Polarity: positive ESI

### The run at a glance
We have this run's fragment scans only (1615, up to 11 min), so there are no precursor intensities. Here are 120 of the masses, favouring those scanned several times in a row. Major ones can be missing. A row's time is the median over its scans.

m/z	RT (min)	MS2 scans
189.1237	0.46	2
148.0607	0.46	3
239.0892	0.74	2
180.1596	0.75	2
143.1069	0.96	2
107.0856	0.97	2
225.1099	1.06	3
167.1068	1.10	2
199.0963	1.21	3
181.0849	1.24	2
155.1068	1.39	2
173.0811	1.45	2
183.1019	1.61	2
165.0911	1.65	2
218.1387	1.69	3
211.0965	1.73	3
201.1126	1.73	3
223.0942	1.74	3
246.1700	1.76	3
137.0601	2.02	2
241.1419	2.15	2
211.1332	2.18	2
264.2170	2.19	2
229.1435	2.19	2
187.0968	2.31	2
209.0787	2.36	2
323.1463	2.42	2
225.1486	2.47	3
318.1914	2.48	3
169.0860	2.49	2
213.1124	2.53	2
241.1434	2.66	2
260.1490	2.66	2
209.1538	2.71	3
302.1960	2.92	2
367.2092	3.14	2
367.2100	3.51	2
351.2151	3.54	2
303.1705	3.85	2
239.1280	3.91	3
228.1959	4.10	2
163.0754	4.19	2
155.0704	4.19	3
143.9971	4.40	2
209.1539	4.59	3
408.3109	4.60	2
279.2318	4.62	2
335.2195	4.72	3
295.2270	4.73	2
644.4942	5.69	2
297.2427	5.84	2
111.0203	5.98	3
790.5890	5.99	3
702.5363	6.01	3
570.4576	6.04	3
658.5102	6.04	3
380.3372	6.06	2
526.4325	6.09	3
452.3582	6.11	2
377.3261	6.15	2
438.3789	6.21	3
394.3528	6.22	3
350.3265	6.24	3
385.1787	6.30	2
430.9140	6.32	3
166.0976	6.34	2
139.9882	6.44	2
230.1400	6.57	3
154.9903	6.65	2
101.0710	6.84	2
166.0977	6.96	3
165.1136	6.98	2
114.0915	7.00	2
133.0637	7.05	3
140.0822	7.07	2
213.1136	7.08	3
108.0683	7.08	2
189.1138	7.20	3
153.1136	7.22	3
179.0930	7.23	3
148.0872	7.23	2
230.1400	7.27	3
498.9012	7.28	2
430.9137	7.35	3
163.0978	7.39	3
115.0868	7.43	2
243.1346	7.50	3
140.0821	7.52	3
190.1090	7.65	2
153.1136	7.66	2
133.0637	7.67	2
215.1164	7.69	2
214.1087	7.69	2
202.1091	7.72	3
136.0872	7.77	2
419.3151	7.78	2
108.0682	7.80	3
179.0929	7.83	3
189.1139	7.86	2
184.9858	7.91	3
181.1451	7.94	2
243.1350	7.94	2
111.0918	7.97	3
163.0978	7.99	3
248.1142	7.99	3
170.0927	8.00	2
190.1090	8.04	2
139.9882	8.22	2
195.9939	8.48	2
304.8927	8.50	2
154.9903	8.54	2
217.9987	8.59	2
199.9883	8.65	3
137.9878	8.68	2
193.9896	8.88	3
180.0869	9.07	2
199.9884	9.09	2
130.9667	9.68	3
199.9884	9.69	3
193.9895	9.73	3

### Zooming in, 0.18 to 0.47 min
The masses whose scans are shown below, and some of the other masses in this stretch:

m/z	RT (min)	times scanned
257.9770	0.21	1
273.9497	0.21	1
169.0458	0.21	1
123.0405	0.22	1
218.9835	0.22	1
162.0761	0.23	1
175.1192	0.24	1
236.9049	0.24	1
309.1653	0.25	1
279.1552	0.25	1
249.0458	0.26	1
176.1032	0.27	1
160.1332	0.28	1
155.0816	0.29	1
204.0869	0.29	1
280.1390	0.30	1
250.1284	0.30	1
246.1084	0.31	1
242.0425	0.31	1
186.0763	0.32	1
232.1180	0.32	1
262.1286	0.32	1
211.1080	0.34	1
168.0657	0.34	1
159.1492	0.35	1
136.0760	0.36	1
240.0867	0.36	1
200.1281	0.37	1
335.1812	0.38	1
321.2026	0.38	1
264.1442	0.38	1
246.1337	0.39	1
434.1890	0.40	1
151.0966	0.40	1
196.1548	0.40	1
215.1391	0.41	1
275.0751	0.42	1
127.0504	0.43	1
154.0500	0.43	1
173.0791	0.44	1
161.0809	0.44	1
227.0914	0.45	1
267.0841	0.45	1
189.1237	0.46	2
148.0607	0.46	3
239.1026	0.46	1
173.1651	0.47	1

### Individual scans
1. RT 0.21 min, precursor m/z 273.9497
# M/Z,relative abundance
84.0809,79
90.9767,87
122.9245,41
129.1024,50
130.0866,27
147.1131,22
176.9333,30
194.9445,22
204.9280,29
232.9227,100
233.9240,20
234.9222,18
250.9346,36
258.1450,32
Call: Likely inorganic or metal-containing ion.

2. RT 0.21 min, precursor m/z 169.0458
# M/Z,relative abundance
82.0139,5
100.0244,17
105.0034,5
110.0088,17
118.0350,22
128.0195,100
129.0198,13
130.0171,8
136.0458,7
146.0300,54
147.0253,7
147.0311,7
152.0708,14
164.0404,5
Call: Likely magnesium adduct ion: MgC5H9N2O3+. This scan alone may not settle the call.

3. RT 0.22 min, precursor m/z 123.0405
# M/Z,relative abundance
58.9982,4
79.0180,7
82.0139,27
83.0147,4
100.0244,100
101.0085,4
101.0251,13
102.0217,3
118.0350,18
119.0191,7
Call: Likely magnesium adduct ion: MgC4H7N2O+.

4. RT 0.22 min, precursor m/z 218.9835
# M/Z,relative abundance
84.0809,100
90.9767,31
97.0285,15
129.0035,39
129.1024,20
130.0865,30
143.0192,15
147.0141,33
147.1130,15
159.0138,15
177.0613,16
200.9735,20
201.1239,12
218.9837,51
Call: Ion formula probably C7H4N2NaO3S+. The call may need more than this one scan. Much of the strong signal is not assigned to this ion.

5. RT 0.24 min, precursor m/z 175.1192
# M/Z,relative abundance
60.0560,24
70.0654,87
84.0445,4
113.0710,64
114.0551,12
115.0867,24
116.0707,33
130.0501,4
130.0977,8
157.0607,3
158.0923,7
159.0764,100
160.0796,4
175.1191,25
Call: [M+H]+ of C6H14N4O2, probably Arginine, NC(N)=NCCCC(N)C(=O)O. Class: Carboxylic acids and derivatives.
Possible structures for C6H14N4O2 [M+H]+ (probability):
Arginine, NC(N)=NCCCC(N)C(=O)O (0.88)
none of these (0.12)
Peak formulas, by exact mass:
70.0654: C4H8N+ loss of C2H7N3O2
84.0445: C4H6NO+ loss of C2H9N3O
113.0710: C5H9N2O+ loss of CH6N2O
114.0551: C5H8NO2+ loss of CH7N3
115.0867: C5H11N2O+ loss of CH4N2O
116.0707: C5H10NO2+ loss of CH5N3
130.0977: C5H12N3O+ loss of CH3NO
158.0923: C6H12N3O2+ loss of NH3
175.1191: C6H15N4O2+ precursor

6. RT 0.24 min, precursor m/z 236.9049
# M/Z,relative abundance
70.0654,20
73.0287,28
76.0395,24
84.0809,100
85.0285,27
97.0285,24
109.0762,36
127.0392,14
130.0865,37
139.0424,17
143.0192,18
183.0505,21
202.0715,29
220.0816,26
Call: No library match. No formula scored well.

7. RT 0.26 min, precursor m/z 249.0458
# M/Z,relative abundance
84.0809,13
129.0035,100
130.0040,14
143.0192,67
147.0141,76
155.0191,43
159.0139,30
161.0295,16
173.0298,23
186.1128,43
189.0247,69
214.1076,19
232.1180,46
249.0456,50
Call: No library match. No formula scored well. Precursor loses C2H4O2 to 189.0247.

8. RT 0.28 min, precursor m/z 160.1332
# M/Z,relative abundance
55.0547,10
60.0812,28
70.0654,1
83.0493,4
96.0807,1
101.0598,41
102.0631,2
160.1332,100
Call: Ion formula C8H18NO2+; adduct and structure open.
Peak formulas, by exact mass:
55.0547: C4H7+ loss of C4H11NO2
60.0812: C3H10N+ loss of C5H8O2
83.0493: C5H7O+
101.0598: C5H9O2+ loss of C3H9N
160.1332: C8H18NO2+ precursor

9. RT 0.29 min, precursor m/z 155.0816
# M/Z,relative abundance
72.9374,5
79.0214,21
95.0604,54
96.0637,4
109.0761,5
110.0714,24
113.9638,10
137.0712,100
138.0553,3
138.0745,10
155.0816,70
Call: Ion C7H11N2O2+, likely [M+H]+ of C7H10N2O2; structure open.
Possible structures for C7H10N2O2 [M+H]+ (probability):
3-(1-methylimidazol-4-yl)propanoic acid, Cn1cnc(CCC(=O)O)c1 (0.13)
none of these (0.87)
Peak formulas, by exact mass:
95.0604: C5H7N2+ loss of C2H4O2
109.0761: C6H9N2+ loss of CH2O2
137.0712: C7H9N2O+ loss of H2O
155.0816: C7H11N2O2+ precursor

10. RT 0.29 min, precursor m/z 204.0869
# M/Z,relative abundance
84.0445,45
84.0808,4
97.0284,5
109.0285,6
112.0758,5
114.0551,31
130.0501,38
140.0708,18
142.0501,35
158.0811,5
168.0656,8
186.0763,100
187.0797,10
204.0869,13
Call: Ion C8H14NO5+, likely [M+H]+ of C8H13NO5; structure open. Class: Carboxylic acids and derivatives.
Peak formulas, by exact mass:
84.0445: C4H6NO+ loss of C4H8O4
97.0284: C5H5O2+ loss of C3H9NO3
109.0285: C6H5O2+
112.0758: C6H10NO+ loss of C2H4O4
114.0551: C5H8NO2+ loss of C3H6O3
130.0501: C5H8NO3+ loss of C3H6O2
140.0708: C7H10NO2+ loss of CH2O2 + H2O
142.0501: C6H8NO3+ loss of C2H6O2
158.0811: C7H12NO3+ loss of CH2O2
168.0656: C8H10NO3+ loss of 2 H2O
186.0763: C8H12NO4+ loss of H2O
204.0869: C8H14NO5+ precursor

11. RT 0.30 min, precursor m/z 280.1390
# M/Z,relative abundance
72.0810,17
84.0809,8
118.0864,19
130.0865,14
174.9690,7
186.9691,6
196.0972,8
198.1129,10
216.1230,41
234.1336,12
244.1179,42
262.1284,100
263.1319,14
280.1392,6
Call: Ion C11H22NO7+, likely [M+H]+ of C11H21NO7; structure open.
Possible structures for C11H21NO7 [M+H]+ (probability):
N-(1-Deoxy-1-fructosyl)valine, CC(C)C(NCC1(O)OC(CO)C(O)C1O)C(=O)O (0.16)
CC(C)C(NCC(=O)C(O)C(O)C(O)CO)C(=O)O (0.08)
N-(1-deoxy-fructopyranos-1-yl)-valine betaine, CC(C)C(NCC1(O)OCC(O)C(O)C1O)C(=O)O (0.07)
none of these (0.69)
Peak formulas, by exact mass:
72.0810: C4H10N+
84.0809: C5H10N+ loss of C6H12O7
118.0864: C5H12NO2+ loss of C6H10O5
130.0865: C6H12NO2+ loss of C5H10O5
196.0972: C10H14NO3+
198.1129: C10H16NO3+
216.1230: C10H18NO4+ loss of CH2O2 + H2O
234.1336: C10H20NO5+ loss of CH2O2
244.1179: C11H18NO5+ loss of 2 H2O
262.1284: C11H20NO6+ loss of H2O
280.1392: C11H22NO7+ precursor

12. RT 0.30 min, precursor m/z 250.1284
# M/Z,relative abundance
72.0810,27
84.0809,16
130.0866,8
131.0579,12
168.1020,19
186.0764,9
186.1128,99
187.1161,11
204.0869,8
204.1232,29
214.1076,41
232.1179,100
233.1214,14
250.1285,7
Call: Ion C10H20NO6+, likely [M+H]+ of C10H19NO6; structure open.
Possible structures for C10H19NO6 [M+H]+ (probability):
CC(C)C(NCC1(O)OCC(O)C1O)C(=O)O (in silico) (0.14)
CC(C)C(NCC(=O)C(O)C(O)CO)C(=O)O (0.13)
O=C(O)CCCCNCC1(O)OCC(O)C1O (0.04)
none of these (0.69)
Peak formulas, by exact mass:
72.0810: C4H10N+ loss of C6H10O6
84.0809: C5H10N+ loss of C5H10O6
130.0866: C6H12NO2+ loss of C4H8O4
168.1020: C9H14NO2+
186.0764: C8H12NO4+
186.1128: C9H16NO3+ loss of CH2O2 + H2O
204.0869: C8H14NO5+ loss of C2H6O
204.1232: C9H18NO4+ loss of CH2O2
214.1076: C10H16NO4+ loss of 2 H2O
232.1179: C10H18NO5+ loss of H2O
250.1285: C10H20NO6+ precursor

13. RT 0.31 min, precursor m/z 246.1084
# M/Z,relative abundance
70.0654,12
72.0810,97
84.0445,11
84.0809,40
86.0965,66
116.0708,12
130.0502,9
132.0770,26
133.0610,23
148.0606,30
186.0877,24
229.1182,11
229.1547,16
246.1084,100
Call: Ion formula C9H16N3O5+; adduct and structure open.
Peak formulas, by exact mass:
70.0654: C4H8N+ loss of C5H8N2O5
72.0810: C4H10N+ loss of C5H6N2O5
84.0445: C4H6NO+ loss of C5H10N2O4
84.0809: C5H10N+ loss of C4H6N2O5
86.0965: C5H12N+ loss of C4H4N2O5
116.0708: C5H10NO2+ loss of C4H6N2O3
130.0502: C5H8NO3+ loss of C4H8N2O2
132.0770: C4H10N3O2+ loss of C5H6O3
133.0610: C4H9N2O3+ loss of C5H7NO2
148.0606: C5H10NO4+ loss of C4H6N2O
186.0877: C7H12N3O3+ loss of C2H4O2
246.1084: C9H16N3O5+ precursor

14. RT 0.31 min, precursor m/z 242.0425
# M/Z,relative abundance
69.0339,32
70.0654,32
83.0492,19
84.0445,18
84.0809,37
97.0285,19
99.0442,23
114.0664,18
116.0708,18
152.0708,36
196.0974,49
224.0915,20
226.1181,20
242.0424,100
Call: Elutes with scan 10, and together they fit one molecule, C8H13NO5, as [M+H]+ there and [M+K]+ here. Without that clue: Ion formula probably C11H9NNaO4+. This ion alone may not settle the call.

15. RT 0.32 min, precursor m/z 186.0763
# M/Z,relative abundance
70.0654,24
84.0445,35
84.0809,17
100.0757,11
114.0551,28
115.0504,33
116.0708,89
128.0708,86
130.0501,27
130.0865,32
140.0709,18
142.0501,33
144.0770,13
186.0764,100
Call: Comes out with scan 10, and together they fit one molecule, C8H13NO5, as [M+H]+ there and [M+H-H2O]+ here. So this ion is probably C8H12NO4+.
Peak formulas, by exact mass:
70.0654: C4H8N+ loss of C4H4O4
84.0445: C4H6NO+ loss of C4H6O3
84.0809: C5H10N+ loss of C3H2O4
100.0757: C5H10NO+ loss of C3H2O3
114.0551: C5H8NO2+ loss of C3H4O2
116.0708: C5H10NO2+ loss of C3H2O2
128.0708: C6H10NO2+ loss of C2H2O2
130.0501: C5H8NO3+ loss of C3H4O
130.0865: C6H12NO2+ loss of C2O2
140.0709: C7H10NO2+ loss of CH2O2
142.0501: C6H8NO3+ loss of C2H4O
186.0764: C8H12NO4+ precursor

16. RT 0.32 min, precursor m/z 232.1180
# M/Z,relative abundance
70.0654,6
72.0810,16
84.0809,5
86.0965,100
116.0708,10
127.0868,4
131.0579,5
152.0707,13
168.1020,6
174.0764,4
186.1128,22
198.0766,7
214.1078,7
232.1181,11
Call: Appears at about the same time as scan 12, and the two masses fit one molecule, C10H19NO6, as [M+H]+ there and [M+H-H2O]+ here. So this ion is probably C10H18NO5+.
Peak formulas, by exact mass:
70.0654: C4H8N+ loss of C6H10O5
72.0810: C4H10N+ loss of C6H8O5
84.0809: C5H10N+ loss of C5H8O5
86.0965: C5H12N+ loss of C5H6O5
116.0708: C5H10NO2+ loss of C5H8O3
152.0707: C8H10NO2+
168.1020: C9H14NO2+ loss of CH2O2 + H2O
174.0764: C7H12NO4+ loss of C3H6O
186.1128: C9H16NO3+ loss of CH2O2
198.0766: C9H12NO4+
214.1078: C10H16NO4+ loss of H2O
232.1181: C10H18NO5+ precursor

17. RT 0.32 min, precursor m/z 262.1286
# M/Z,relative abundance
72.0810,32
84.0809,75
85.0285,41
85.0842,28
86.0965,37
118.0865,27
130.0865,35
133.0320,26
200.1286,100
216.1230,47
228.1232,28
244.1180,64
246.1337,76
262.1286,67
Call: Elutes with scan 11, and the two masses fit one molecule, C11H21NO7, as [M+H]+ there and [M+H-H2O]+ here. Going by this scan only: acylcarnitine; CAR 4:1;O2; C11H19NO6; [M+H]+. The places of the oxygens and of any double bond are not determined.
Peak formulas, by exact mass:
72.0810: C4H10N+ loss of C7H10O6
84.0809: C5H10N+ loss of C6H10O6
85.0285: C4H5O2+ loss of C7H15NO4
86.0965: C5H12N+ loss of C6H8O6
118.0865: C5H12NO2+ loss of C6H8O4
130.0865: C6H12NO2+ loss of C5H8O4
200.1286: C10H18NO3+ loss of CH2O3
216.1230: C10H18NO4+ loss of CH2O2
244.1180: C11H18NO5+ loss of H2O
262.1286: C11H20NO6+ precursor

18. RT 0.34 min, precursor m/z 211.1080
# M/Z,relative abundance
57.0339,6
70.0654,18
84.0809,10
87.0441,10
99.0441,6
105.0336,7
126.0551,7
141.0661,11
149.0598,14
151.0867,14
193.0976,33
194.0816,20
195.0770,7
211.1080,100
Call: Ion formula C10H15N2O3+; adduct and structure open.
Peak formulas, by exact mass:
57.0339: C3H5O+ loss of C7H10N2O2
70.0654: C4H8N+ loss of C6H7NO3
84.0809: C5H10N+ loss of C5H5NO3
87.0441: C4H7O2+ loss of C6H8N2O
99.0441: C5H7O2+ loss of C5H8N2O
105.0336: C7H5O+ loss of C3H10N2O2
126.0551: C6H8NO2+ loss of C4H7NO
141.0661: C6H9N2O2+ loss of C4H6O
149.0598: C9H9O2+ loss of CH6N2O
151.0867: C8H11N2O+ loss of C2H4O2
193.0976: C10H13N2O2+ loss of H2O
194.0816: C10H12NO3+ loss of NH3
195.0770: C9H11N2O3+ loss of CH4
211.1080: C10H15N2O3+ precursor

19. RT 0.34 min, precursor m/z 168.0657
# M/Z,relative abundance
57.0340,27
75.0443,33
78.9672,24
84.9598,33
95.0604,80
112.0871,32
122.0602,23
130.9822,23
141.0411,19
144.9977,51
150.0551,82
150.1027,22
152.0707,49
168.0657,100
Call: Ion C8H10NO3+, likely [M+H]+ of C8H9NO3; structure open.

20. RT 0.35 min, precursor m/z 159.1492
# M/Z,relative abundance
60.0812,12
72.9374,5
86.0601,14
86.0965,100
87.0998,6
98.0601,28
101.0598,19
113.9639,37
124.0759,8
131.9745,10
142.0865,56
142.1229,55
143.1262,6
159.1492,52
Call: [M+H]+, C8H18N2O, CCC(=O)NCCCCCN, C3:0 Cadaverine [level 2].
Peak formulas, by exact mass:
60.0812: C3H10N+ loss of C5H9NO
86.0601: C4H8NO+ loss of C4H11N
86.0965: C5H12N+ loss of C3H7NO
142.1229: C8H16NO+ loss of NH3
159.1492: C8H19N2O+ precursor

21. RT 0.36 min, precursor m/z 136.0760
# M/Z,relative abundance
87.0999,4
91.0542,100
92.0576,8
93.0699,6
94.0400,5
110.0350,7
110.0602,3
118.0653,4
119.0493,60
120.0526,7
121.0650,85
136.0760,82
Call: Ion formula C8H10NO+; adduct and structure open.
Peak formulas, by exact mass:
91.0542: C7H7+ loss of CH3NO
93.0699: C7H9+ loss of HNCO
118.0653: C8H8N+ loss of H2O
119.0493: C8H7O+ loss of NH3
136.0760: C8H10NO+ precursor

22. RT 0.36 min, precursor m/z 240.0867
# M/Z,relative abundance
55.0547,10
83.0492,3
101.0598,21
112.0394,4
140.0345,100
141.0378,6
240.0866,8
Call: Ion C11H14NO5+, likely [M+H]+ of C11H13NO5; structure open. Class: Pyridines and derivatives.
Peak formulas, by exact mass:
55.0547: C4H7+ loss of C7H7NO5
101.0598: C5H9O2+ loss of C6H5NO3
112.0394: C5H6NO2+ loss of C6H8O3
140.0345: C6H6NO3+ loss of C5H8O2
240.0866: C11H14NO5+ precursor

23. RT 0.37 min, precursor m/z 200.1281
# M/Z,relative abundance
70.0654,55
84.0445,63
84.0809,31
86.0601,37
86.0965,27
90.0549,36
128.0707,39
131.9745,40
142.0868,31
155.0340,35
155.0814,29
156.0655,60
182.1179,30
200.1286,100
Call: Ion formula C10H18NO3+; adduct and structure open.
Peak formulas, by exact mass:
70.0654: C4H8N+ loss of C6H10O3
84.0445: C4H6NO+ loss of C6H12O2
84.0809: C5H10N+ loss of C5H8O3
86.0601: C4H8NO+ loss of C6H10O2
86.0965: C5H12N+ loss of C5H6O3
90.0549: C3H8NO2+ loss of C7H10O
128.0707: C6H10NO2+ loss of C4H8O
142.0868: C7H12NO2+ loss of C3H6O
156.0655: C7H10NO3+ loss of C3H8
182.1179: C10H16NO2+ loss of H2O
200.1286: C10H18NO3+ precursor

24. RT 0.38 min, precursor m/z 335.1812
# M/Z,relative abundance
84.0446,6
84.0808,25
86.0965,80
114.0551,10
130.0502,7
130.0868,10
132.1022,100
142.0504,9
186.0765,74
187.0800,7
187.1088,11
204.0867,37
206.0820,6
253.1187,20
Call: Ion formula probably C14H27N2O7+. This ion alone may not settle the call.
Peak formulas, by exact mass:
84.0446: C4H6NO+
84.0808: C5H10N+
86.0965: C5H12N+
114.0551: C5H8NO2+
130.0502: C5H8NO3+
130.0868: C6H12NO2+
132.1022: C6H14NO2+
142.0504: C6H8NO3+ loss of C8H19NO4
186.0765: C8H12NO4+ loss of C6H15NO3
187.1088: C8H15N2O3+ loss of C6H12O4
204.0867: C8H14NO5+ loss of C6H13NO2
206.0820: C11H12NO3+
253.1187: C12H17N2O4+

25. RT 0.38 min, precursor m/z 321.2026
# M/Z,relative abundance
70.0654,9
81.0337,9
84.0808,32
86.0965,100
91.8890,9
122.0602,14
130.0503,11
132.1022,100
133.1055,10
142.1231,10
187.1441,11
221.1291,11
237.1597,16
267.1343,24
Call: Ion C14H29N2O6+, likely [M+H]+ of C14H28N2O6; structure open. This scan alone may not settle the call.
Possible structures for C14H28N2O6 [M+H]+ (probability):
CCC(=O)NCCCCCNCC(=O)C(O)C(O)C(O)CO (in silico) (0.16)
none of these (0.84)
Peak formulas, by exact mass:
70.0654: C4H8N+
81.0337: C5H5O+
84.0808: C5H10N+
86.0965: C5H12N+
122.0602: C7H8NO+
130.0503: C5H8NO3+ loss of C9H21NO3
132.1022: C6H14NO2+ loss of C8H15NO4
142.1231: C8H16NO+ loss of C6H13NO5
187.1441: C9H19N2O2+ loss of C5H10O4
221.1291: C12H17N2O2+
237.1597: C13H21N2O2+

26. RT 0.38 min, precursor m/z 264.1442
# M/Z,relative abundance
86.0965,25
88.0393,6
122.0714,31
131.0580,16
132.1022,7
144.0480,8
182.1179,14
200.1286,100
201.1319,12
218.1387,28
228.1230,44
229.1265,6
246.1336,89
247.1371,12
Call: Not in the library, but it fragments like a known compound (CC(C)CC(NC(C=O)C(O)C(O)C(O)CO)C(=O)O) offset by -30.0106 = -CH2O. 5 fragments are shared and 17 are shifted. Ion C11H22NO6+, neutral C11H21NO6. Treat the relationship as a lead only.
Peak formulas, by exact mass:
86.0965: C5H12N+ loss of C6H10O6
88.0393: C3H6NO2+ loss of C8H16O4
132.1022: C6H14NO2+ loss of C5H8O4
182.1179: C10H16NO2+
200.1286: C10H18NO3+ loss of CH2O2 + H2O
218.1387: C10H20NO4+ loss of CH2O2
228.1230: C11H18NO4+ loss of 2 H2O
246.1336: C11H20NO5+ loss of H2O

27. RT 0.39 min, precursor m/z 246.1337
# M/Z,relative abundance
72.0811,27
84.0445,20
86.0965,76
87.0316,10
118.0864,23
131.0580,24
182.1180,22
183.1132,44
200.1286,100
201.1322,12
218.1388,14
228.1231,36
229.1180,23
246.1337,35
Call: Ion formula C11H20NO5+; adduct and structure open. Class: Carboxylic acids and derivatives.
Peak formulas, by exact mass:
72.0811: C4H10N+ loss of C7H10O5
84.0445: C4H6NO+ loss of C7H14O4
86.0965: C5H12N+ loss of C6H8O5
118.0864: C5H12NO2+ loss of C6H8O3
182.1180: C10H16NO2+ loss of CH2O2 + H2O
200.1286: C10H18NO3+ loss of CH2O2
218.1388: C10H20NO4+ loss of CO
228.1231: C11H18NO4+ loss of H2O
246.1337: C11H20NO5+ precursor

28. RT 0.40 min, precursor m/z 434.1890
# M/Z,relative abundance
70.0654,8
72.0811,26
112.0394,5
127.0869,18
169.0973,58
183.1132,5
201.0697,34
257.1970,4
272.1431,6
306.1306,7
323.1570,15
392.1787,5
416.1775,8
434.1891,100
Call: Ion C17H32N5O4S2+, likely [M+H]+ of C17H31N5O4S2; structure open. Class: Carboxylic acids and derivatives.
Peak formulas, by exact mass:
70.0654: C4H8N+
72.0811: C4H10N+
112.0394: C5H6NO2+
127.0869: C6H11N2O+
169.0973: C8H13N2O2+
183.1132: C9H15N2O2+
257.1970: C12H25N4O2+ loss of C5H7NO2S2
272.1431: C12H22N3O2S+ loss of C5H10N2O2S
306.1306: C12H24N3O2S2+ loss of C5H8N2O2
323.1570: C12H27N4O2S2+ loss of C5H5NO2
392.1787: C15H30N5O3S2+ loss of C2H2O
434.1891: C17H32N5O4S2+ precursor

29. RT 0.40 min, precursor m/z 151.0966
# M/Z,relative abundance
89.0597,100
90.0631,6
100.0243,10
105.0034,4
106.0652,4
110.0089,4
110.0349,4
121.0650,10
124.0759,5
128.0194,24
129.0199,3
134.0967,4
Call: [M+H]+ of C6H14O4, probably Triethylene glycol, OCCOCCOCCO.
Possible structures for C6H14O4 [M+H]+ (probability):
Triethylene glycol, OCCOCCOCCO (0.77)
none of these (0.23)
Peak formulas, by exact mass:
89.0597: C4H9O2+ loss of C2H6O2

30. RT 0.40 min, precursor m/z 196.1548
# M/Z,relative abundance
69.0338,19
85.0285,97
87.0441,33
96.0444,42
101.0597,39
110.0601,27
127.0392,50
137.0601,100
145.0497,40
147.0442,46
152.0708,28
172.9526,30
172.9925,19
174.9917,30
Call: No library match. No formula scored well.

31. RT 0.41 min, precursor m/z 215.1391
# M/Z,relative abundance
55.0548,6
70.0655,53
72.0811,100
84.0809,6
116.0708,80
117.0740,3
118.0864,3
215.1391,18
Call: [M+H]+ of Valylproline (C10H18N2O3); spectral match. CC(C)C(N)C(=O)N1CCCC1C(=O)O Isomers are not excluded. Compound class: Organic acids and derivatives > Carboxylic acids and derivatives.
Peak formulas, by exact mass:
55.0548: C4H7+ loss of C6H12N2O3
70.0655: C4H8N+ pyrrolinium (proline/pyrrolidine immonium)
72.0811: C4H10N+ valine immonium
84.0809: C5H10N+ loss of C5H9NO3
116.0708: C5H10NO2+ loss of C5H9NO
118.0864: C5H12NO2+ loss of C5H7NO
215.1391: C10H19N2O3+ precursor

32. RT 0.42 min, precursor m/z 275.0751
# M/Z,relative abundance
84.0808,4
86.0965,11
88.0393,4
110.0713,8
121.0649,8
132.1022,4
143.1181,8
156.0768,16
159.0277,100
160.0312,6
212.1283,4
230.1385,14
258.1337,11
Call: Tentatively Deoxyinosine, O=c1[nH]cnc2c1ncn2C1CC(O)C(CO)O1 (C10H12N4O4, [M+Na]+).
Possible structures for C10H12N4O4 [M+Na]+ (probability):
Deoxyinosine, O=c1[nH]cnc2c1ncn2C1CC(O)C(CO)O1 (0.68)
none of these (0.32)
Peak formulas, by exact mass:
84.0808: C5H10N+ loss of C5H2N3NaO4
88.0393: C3H6NO2+ loss of C7H6N3NaO2
110.0713: C5H8N3+ loss of C5H4NNaO4
121.0649: C8H9O+ loss of C2H3N4NaO3
156.0768: C6H10N3O2+ loss of C4H2NNaO2
159.0277: C5H4N4NaO+ loss of C5H8O3

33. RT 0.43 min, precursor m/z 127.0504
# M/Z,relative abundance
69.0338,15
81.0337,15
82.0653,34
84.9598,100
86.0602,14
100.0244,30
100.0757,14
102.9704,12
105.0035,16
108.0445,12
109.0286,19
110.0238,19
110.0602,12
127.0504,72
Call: Ion formula C5H7N2O2+; adduct and structure open. Much of the strong signal is not assigned to this ion.

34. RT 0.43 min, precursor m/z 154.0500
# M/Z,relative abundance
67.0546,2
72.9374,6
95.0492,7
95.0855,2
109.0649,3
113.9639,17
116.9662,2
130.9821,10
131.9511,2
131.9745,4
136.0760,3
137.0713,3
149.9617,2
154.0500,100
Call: Ion formula probably C7H8NO3+.

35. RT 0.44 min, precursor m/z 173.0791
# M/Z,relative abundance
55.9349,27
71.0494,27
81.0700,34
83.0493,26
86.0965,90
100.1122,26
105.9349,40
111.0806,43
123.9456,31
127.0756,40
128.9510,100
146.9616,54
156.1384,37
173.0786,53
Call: Elutes with scan 29, and the two masses fit one molecule, C6H14O4, as [M+H]+ there and [M+Na]+ here. Going by this scan only: Likely inorganic or metal-containing ion. This scan alone may not settle the call.

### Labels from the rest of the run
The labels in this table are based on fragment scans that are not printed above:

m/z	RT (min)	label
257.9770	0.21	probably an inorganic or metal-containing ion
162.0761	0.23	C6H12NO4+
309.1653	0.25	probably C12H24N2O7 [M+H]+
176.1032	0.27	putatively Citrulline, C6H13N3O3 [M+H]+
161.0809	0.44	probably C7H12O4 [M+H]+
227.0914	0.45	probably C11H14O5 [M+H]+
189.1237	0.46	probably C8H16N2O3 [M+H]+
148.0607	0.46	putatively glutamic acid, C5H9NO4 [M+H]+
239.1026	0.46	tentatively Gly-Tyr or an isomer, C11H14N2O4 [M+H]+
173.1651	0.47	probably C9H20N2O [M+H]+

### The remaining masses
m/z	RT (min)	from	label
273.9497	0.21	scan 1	probably an inorganic or metal-containing ion
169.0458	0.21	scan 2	probably a magnesium adduct ion
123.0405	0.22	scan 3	probably a magnesium adduct ion
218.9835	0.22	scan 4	tentatively C7H4N2NaO3S+ (the spectrum may be mixed)
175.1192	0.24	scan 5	likely Arginine, C6H14N4O2 [M+H]+
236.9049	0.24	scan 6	unlabelled
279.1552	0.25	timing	probably [M+NH4]+ of the molecule that gives 262.1286 (CAR 4:1;O2)
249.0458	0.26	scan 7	unlabelled
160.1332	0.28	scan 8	C8H18NO2+
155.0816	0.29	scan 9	probably C7H10N2O2 [M+H]+
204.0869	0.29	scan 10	probably C8H13NO5 [M+H]+
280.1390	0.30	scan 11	probably C11H21NO7 [M+H]+
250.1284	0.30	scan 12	probably C10H19NO6 [M+H]+
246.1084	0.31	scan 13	C9H16N3O5+
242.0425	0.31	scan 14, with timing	tentatively C11H9NNaO4+, though it may just be [M+K]+ of the molecule that gives 204.0869 (C8H13NO5)
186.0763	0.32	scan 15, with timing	probably [M+H-H2O]+ of the molecule that gives 204.0869 (C8H13NO5)
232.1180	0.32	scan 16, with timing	probably [M+H-H2O]+ of the molecule that gives 250.1284 (C10H19NO6)
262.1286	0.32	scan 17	CAR 4:1;O2, C11H19NO6 [M+H]+
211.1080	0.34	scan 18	C10H15N2O3+
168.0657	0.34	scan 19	probably C8H9NO3 [M+H]+
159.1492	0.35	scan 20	putatively C3:0 Cadaverine, C8H18N2O [M+H]+
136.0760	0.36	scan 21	C8H10NO+
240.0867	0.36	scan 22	probably C11H13NO5 [M+H]+
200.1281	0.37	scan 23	C10H18NO3+
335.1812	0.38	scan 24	tentatively C14H27N2O7+
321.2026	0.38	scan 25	probably C14H28N2O6 [M+H]+
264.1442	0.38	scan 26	C11H22NO6+
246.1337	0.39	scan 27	C11H20NO5+
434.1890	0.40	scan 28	probably C17H31N5O4S2 [M+H]+
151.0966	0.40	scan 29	likely Triethylene glycol, C6H14O4 [M+H]+, usually a lab contaminant
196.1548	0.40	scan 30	unlabelled
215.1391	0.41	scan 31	putatively Valylproline, C10H18N2O3 [M+H]+
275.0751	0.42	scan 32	tentatively Deoxyinosine, C10H12N4O4 [M+Na]+
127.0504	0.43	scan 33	probably C5H7N2O2+ (the spectrum may be mixed)
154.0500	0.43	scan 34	tentatively C7H8NO3+
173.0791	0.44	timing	probably [M+Na]+ of the molecule that gives 151.0966 (likely Triethylene glycol), usually a lab contaminant
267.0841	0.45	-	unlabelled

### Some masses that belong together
- At 0.29 min, 2 masses probably come from one molecule, C8H13NO5: 204.0869 [M+H]+ and 186.0763 [M+H-H2O]+.
- At 0.30 min, 2 masses probably come from one molecule, C10H19NO6: 250.1284 [M+H]+ and 232.1180 [M+H-H2O]+.
- At 0.32 min, 2 masses probably come from one molecule, CAR 4:1;O2 (C11H19NO6): 262.1286 [M+H]+ and 279.1552 [M+NH4]+.
- At 0.40 min, 2 masses probably come from one molecule, likely Triethylene glycol (C6H14O4), usually a lab contaminant: 151.0966 [M+H]+ and 173.0791 [M+Na]+.